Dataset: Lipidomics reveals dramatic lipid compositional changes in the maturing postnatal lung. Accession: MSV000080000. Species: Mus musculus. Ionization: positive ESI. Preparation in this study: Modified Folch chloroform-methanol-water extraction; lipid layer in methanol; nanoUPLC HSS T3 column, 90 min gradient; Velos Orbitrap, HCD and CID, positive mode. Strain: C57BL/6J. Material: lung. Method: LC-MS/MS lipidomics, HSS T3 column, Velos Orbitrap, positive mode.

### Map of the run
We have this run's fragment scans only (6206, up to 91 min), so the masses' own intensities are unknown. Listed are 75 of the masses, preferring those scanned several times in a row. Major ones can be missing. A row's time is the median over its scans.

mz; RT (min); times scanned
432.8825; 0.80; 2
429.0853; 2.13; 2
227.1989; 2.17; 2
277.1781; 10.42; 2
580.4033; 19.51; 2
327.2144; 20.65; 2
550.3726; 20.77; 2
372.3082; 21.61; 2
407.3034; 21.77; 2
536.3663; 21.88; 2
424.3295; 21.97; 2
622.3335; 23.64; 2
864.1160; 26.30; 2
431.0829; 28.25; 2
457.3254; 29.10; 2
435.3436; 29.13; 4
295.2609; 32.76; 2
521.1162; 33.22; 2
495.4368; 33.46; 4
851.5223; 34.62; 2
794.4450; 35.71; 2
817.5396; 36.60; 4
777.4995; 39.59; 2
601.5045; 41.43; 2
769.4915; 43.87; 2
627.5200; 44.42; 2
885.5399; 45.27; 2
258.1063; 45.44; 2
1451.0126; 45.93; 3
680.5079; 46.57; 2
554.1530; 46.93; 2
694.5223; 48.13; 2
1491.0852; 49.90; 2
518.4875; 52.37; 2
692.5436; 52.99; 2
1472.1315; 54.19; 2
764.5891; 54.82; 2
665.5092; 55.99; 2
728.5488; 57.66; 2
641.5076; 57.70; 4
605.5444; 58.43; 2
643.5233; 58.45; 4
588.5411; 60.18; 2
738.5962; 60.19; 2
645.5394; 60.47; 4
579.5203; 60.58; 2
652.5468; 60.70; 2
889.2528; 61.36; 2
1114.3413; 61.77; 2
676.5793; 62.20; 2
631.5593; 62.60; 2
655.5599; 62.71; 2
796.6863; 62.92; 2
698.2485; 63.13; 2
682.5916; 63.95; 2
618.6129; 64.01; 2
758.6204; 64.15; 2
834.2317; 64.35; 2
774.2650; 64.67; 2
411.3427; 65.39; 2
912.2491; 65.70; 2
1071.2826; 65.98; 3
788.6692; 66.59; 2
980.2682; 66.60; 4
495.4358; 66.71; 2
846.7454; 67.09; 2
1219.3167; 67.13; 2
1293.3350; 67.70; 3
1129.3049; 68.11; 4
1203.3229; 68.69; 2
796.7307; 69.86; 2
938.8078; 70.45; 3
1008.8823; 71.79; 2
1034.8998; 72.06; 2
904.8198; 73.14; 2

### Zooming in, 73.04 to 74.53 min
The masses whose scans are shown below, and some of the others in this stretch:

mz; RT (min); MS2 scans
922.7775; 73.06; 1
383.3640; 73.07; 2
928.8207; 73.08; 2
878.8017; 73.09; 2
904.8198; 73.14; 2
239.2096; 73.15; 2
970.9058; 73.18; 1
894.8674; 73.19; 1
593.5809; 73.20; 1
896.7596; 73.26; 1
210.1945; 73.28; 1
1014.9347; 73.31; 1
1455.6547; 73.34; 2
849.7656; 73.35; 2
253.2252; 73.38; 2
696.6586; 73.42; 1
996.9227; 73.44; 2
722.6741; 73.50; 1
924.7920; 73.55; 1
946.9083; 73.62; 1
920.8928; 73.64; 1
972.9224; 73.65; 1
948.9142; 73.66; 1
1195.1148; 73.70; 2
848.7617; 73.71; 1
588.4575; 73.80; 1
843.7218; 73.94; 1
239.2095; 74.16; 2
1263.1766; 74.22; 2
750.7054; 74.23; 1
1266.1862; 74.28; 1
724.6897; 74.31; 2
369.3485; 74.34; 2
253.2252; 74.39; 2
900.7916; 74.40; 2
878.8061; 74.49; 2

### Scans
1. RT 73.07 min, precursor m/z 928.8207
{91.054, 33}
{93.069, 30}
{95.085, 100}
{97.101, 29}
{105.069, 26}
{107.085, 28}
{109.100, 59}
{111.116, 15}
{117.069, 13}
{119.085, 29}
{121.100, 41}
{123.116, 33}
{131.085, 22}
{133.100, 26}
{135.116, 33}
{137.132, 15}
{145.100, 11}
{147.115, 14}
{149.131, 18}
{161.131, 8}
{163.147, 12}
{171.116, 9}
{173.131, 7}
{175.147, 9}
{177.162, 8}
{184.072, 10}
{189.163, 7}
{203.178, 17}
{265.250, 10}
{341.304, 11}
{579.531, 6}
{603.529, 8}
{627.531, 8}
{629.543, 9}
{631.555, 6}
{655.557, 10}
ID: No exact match. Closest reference: TG 55:5 ([M+NH4]+ 912.8015), shifted by +16.0313 (+CH4). So [M+NH4]+ of C59H106O6. The link is tentative.
Peaks: 627.531 C41H71O4+; 265.250 C18H33O+; 203.178 C15H23+; 177.162 C13H21+; 175.147 C13H19+; 173.131 C13H17+; 163.147 C12H19+; 161.131 C12H17+; 149.131 C11H17+; 147.115 C11H15+; 145.100 C11H13+; 137.132 C10H17+; 135.116 C10H15+; 133.100 C10H13+; 131.085 C10H11+; 123.116 C9H15+; 121.100 C9H13+; 119.085 C9H11+; 117.069 C9H9+; 111.116 C8H15+; 109.100 C8H13+; 107.085 C8H11+; 105.069 C8H9+; 97.101 C7H13+; 95.085 C7H11+; 93.069 C7H9+; 91.054 C7H7+

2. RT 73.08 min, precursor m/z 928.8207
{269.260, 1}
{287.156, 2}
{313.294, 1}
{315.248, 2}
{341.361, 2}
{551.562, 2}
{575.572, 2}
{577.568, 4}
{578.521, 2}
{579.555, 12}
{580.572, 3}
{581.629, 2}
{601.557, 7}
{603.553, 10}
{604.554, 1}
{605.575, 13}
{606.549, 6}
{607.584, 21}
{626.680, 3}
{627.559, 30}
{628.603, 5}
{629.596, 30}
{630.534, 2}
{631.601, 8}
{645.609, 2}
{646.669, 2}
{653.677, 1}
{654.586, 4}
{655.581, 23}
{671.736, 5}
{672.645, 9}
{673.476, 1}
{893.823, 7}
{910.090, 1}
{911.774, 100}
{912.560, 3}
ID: The ion is C59H110NO6+. This scan alone may not settle the call.

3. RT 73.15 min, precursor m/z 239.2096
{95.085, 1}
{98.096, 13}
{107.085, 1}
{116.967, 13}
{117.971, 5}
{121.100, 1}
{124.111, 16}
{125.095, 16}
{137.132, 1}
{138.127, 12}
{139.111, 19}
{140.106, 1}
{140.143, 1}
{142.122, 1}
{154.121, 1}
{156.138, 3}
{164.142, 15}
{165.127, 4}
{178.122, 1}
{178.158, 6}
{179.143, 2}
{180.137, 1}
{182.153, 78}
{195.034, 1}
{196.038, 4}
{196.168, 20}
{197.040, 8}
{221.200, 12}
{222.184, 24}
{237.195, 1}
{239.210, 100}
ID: Likely formula C14H26N2O ([M+H]+, ion C14H27N2O+). Confidence 0.72.
Peaks: 239.210 C14H27N2O+ (precursor); 222.184 C14H24NO+ loss of NH3; 221.200 C14H25N2+ loss of H2O; 196.168 C12H22NO+ loss of C2H5N; 182.153 C11H20NO+ loss of C3H7N; 178.158 C12H20N+ loss of C2H7NO; 165.127 C11H17O+ loss of C3H10N2; 164.142 C11H18N+ loss of C3H9NO; 139.111 C9H15O+; 138.127 C9H16N+; 125.095 C8H13O+; 124.111 C8H14N+; 98.096 C6H12N+

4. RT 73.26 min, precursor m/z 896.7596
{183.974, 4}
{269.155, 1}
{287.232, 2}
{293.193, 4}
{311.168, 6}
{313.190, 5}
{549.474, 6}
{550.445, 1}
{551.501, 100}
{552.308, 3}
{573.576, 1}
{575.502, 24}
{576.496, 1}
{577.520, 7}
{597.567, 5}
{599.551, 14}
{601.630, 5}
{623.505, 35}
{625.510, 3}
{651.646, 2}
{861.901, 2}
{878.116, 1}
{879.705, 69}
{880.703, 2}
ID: The ion is C57H102NO6+. Confidence 1.00. Likely class: Glycerolipids.
Peaks: 551.501 C35H67O4+

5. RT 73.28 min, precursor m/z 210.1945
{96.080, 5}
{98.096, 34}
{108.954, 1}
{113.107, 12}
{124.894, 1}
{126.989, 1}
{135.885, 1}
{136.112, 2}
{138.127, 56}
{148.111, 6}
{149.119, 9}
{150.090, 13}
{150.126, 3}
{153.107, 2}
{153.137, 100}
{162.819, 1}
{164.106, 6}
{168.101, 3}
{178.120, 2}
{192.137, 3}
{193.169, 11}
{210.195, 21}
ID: Likely formula C12H23N3 ([M+H]+, ion C12H24N3+). Confidence 0.85.
Peaks: 210.195 C12H24N3+ (precursor); 193.169 C12H21N2+ loss of NH3; 153.137 C9H17N2+ loss of C3H7N; 138.127 C9H16N+ loss of C3H8N2; 113.107 C6H13N2+ loss of C6H11N; 98.096 C6H12N+; 96.080 C6H10N+

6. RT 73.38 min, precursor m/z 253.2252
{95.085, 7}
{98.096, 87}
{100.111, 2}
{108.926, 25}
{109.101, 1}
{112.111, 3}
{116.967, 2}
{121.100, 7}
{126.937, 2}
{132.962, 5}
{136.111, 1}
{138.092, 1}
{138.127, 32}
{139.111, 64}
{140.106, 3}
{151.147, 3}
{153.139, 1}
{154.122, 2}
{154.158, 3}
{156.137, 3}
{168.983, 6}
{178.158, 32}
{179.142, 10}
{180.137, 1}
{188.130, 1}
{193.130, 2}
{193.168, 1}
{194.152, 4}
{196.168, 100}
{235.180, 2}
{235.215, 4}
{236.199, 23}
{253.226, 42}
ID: The ion is C15H29N2O+. Confidence 0.99.
Peaks: 253.226 C15H29N2O+ (precursor); 236.199 C15H26NO+ loss of NH3; 196.168 C12H22NO+ loss of C3H7N; 194.152 C12H20NO+ loss of C3H9N; 179.142 C12H19O+ loss of C3H10N2; 178.158 C12H20N+ loss of C3H9NO; 139.111 C9H15O+; 138.127 C9H16N+; 121.100 C9H13+; 98.096 C6H12N+; 95.085 C7H11+

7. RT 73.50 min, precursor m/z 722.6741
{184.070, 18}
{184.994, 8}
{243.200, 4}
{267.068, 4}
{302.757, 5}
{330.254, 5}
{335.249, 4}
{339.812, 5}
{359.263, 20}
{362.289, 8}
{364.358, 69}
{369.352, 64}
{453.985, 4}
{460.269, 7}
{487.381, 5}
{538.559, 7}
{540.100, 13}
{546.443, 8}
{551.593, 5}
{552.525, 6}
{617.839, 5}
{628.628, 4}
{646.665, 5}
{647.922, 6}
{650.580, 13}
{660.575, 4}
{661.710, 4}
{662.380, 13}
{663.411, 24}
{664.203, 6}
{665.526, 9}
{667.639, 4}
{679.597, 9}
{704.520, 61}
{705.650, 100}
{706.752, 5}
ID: Level 3: CE 22:2 | C49H84O2 | [M+NH4]+.
Peaks: 705.650 C49H85O2+ loss of NH3; 667.639 C46H83O2+ loss of C3H5N; 650.580 C44H76NO2+ loss of C5H12

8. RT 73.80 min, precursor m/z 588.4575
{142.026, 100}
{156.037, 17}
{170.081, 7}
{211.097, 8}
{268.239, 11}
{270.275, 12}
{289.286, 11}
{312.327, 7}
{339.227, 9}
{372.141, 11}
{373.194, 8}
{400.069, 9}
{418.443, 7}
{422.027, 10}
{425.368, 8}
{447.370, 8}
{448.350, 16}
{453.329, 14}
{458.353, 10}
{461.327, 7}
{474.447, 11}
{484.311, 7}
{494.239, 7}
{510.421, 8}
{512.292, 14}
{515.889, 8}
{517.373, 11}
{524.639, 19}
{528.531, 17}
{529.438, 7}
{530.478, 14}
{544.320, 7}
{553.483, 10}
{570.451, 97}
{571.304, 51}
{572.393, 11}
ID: Best ion formula, uncertain: C36H62NO5+. Confidence 0.55.
Peaks: 570.451 C36H60NO4+ loss of H2O; 517.373 C31H51NO5+•; 448.350 C28H48O4+•; 289.286 C21H37+; 142.026 C6H6O4+•

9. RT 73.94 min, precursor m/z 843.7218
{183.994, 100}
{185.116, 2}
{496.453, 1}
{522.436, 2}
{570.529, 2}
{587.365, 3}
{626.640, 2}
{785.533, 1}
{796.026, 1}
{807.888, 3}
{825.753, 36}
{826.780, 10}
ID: Best ion formula, uncertain: C49H100N2O6P+.

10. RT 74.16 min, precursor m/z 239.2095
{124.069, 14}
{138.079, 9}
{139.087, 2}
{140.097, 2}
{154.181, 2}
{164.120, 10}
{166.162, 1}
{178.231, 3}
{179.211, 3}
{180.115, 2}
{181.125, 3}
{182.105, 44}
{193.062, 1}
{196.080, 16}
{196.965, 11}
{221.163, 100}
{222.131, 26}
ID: The ion is C14H27N2O+. This scan alone may not settle the call. Much of the strong signal is not assigned to this ion.

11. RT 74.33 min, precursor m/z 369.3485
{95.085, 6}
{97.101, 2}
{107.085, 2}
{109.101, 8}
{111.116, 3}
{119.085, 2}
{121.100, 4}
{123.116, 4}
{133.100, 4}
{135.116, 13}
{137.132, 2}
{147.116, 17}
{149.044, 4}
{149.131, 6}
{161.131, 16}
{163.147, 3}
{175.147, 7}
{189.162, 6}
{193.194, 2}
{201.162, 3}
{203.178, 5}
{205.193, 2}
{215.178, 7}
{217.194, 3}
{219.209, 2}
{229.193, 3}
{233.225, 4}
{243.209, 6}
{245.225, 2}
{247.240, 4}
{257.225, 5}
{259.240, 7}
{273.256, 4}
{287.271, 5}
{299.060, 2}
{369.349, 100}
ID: The ion is C27H45+. Confidence 1.00. Likely class: Steroids and steroid derivatives.
Peaks: 369.349 C27H45+ (precursor); 287.271 C21H35+ loss of C6H10; 273.256 C20H33+ loss of C7H12; 259.240 C19H31+; 257.225 C19H29+; 247.240 C18H31+; 245.225 C18H29+; 243.209 C18H27+; 233.225 C17H29+; 229.193 C17H25+; 219.209 C16H27+; 217.194 C16H25+; 215.178 C16H23+; 205.193 C15H25+; 203.178 C15H23+; 201.162 C15H21+; 193.194 C14H25+; 189.162 C14H21+; 175.147 C13H19+; 163.147 C12H19+; 161.131 C12H17+; 149.131 C11H17+; 147.116 C11H15+; 137.132 C10H17+; 135.116 C10H15+; 133.100 C10H13+; 123.116 C9H15+; 121.100 C9H13+; 119.085 C9H11+; 111.116 C8H15+; 109.101 C8H13+; 107.085 C8H11+; 97.101 C7H13+; 95.085 C7H11+

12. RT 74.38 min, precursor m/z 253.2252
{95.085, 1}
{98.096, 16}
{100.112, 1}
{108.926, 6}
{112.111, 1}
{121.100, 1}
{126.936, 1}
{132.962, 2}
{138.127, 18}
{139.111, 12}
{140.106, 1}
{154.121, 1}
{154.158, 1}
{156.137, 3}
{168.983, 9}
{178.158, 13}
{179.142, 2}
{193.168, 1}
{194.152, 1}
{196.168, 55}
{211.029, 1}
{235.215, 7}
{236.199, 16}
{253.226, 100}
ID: The ion is C15H29N2O+. Confidence 0.99.
Peaks: 253.226 C15H29N2O+ (precursor); 236.199 C15H26NO+ loss of NH3; 235.215 C15H27N2+ loss of H2O; 196.168 C12H22NO+ loss of C3H7N; 178.158 C12H20N+ loss of C3H9NO; 156.137 C9H18NO+ loss of C6H11N; 139.111 C9H15O+; 138.127 C9H16N+; 98.096 C6H12N+

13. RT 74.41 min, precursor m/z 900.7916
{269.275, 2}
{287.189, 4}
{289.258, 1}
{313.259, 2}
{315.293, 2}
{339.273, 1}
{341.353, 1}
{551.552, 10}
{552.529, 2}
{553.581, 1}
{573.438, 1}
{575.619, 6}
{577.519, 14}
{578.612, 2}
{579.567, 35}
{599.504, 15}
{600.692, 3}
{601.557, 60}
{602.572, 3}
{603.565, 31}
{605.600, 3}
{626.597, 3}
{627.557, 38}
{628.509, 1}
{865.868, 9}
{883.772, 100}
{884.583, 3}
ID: The ion is C55H107NNaO6+. Another ion of the same compound would help confirm this. Confidence 0.93.
Peaks: 883.772 C55H104NaO6+ loss of NH3; 579.567 C38H75O3+; 577.519 C37H69O4+

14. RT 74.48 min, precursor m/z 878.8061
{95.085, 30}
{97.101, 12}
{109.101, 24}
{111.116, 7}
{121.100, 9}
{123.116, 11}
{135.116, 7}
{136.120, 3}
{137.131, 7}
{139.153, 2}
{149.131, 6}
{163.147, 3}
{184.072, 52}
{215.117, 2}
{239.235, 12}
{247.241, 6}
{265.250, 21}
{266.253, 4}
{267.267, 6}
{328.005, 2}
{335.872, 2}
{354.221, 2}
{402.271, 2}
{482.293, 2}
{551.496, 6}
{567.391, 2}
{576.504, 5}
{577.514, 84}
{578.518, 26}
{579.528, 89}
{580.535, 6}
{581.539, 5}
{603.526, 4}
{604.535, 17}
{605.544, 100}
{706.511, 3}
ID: [M+NH4]+ of TG 52:1, C55H104O6 (rule-based lipid annotation).
Peaks: 605.544 C39H73O4+; 579.528 C37H71O4+; 577.514 C37H69O4+; 267.267 C18H35O+; 265.250 C18H33O+; 247.241 C18H31+; 239.235 C16H31O+; 149.131 C11H17+; 137.131 C10H17+; 135.116 C10H15+; 123.116 C9H15+; 121.100 C9H13+; 111.116 C8H15+; 109.101 C8H13+; 97.101 C7H13+; 95.085 C7H11+

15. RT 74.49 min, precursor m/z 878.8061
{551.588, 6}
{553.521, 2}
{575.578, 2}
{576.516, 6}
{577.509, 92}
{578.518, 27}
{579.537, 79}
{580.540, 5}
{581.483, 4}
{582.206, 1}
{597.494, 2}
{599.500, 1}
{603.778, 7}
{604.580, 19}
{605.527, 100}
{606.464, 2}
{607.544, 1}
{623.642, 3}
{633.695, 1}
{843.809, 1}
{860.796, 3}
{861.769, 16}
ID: The ion is C55H108NO6+.

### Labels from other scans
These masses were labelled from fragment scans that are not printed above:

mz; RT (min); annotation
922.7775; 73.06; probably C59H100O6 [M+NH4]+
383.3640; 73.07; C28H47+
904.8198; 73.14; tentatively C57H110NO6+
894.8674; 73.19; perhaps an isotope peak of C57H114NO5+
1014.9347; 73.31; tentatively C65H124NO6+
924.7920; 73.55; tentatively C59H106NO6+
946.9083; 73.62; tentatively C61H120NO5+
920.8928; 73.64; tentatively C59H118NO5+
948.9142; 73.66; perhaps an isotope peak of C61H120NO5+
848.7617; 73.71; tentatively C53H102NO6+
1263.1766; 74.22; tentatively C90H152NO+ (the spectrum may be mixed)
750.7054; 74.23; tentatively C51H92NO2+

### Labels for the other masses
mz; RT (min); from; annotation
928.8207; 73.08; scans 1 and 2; probably C59H106O6 [M+NH4]+
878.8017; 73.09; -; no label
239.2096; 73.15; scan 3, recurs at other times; probably C14H26N2O [M+H]+ (perhaps background, or a peak's tail)
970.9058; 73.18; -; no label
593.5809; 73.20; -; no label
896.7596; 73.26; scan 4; C57H102NO6+
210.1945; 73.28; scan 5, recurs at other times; probably C12H23N3 [M+H]+ (perhaps background, or a peak's tail)
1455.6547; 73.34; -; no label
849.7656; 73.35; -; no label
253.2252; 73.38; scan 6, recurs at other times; C15H29N2O+ (perhaps background, or a peak's tail)
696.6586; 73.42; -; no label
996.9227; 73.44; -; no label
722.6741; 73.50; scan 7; CE 22:2, C49H84O2 [M+NH4]+
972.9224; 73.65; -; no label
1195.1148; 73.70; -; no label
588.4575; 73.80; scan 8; tentatively C36H62NO5+
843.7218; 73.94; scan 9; tentatively C49H100N2O6P+
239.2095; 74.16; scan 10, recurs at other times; probably C14H27N2O+ (the spectrum may be mixed) (perhaps background, or a peak's tail)
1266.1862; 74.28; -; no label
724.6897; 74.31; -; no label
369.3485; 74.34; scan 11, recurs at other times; C27H45+ (perhaps background, or a peak's tail)
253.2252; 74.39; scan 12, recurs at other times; C15H29N2O+ (perhaps background, or a peak's tail)
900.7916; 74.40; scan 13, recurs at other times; probably C55H107NNaO6+ (perhaps background, or a peak's tail)
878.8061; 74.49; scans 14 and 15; TG 52:1, C55H104O6 [M+NH4]+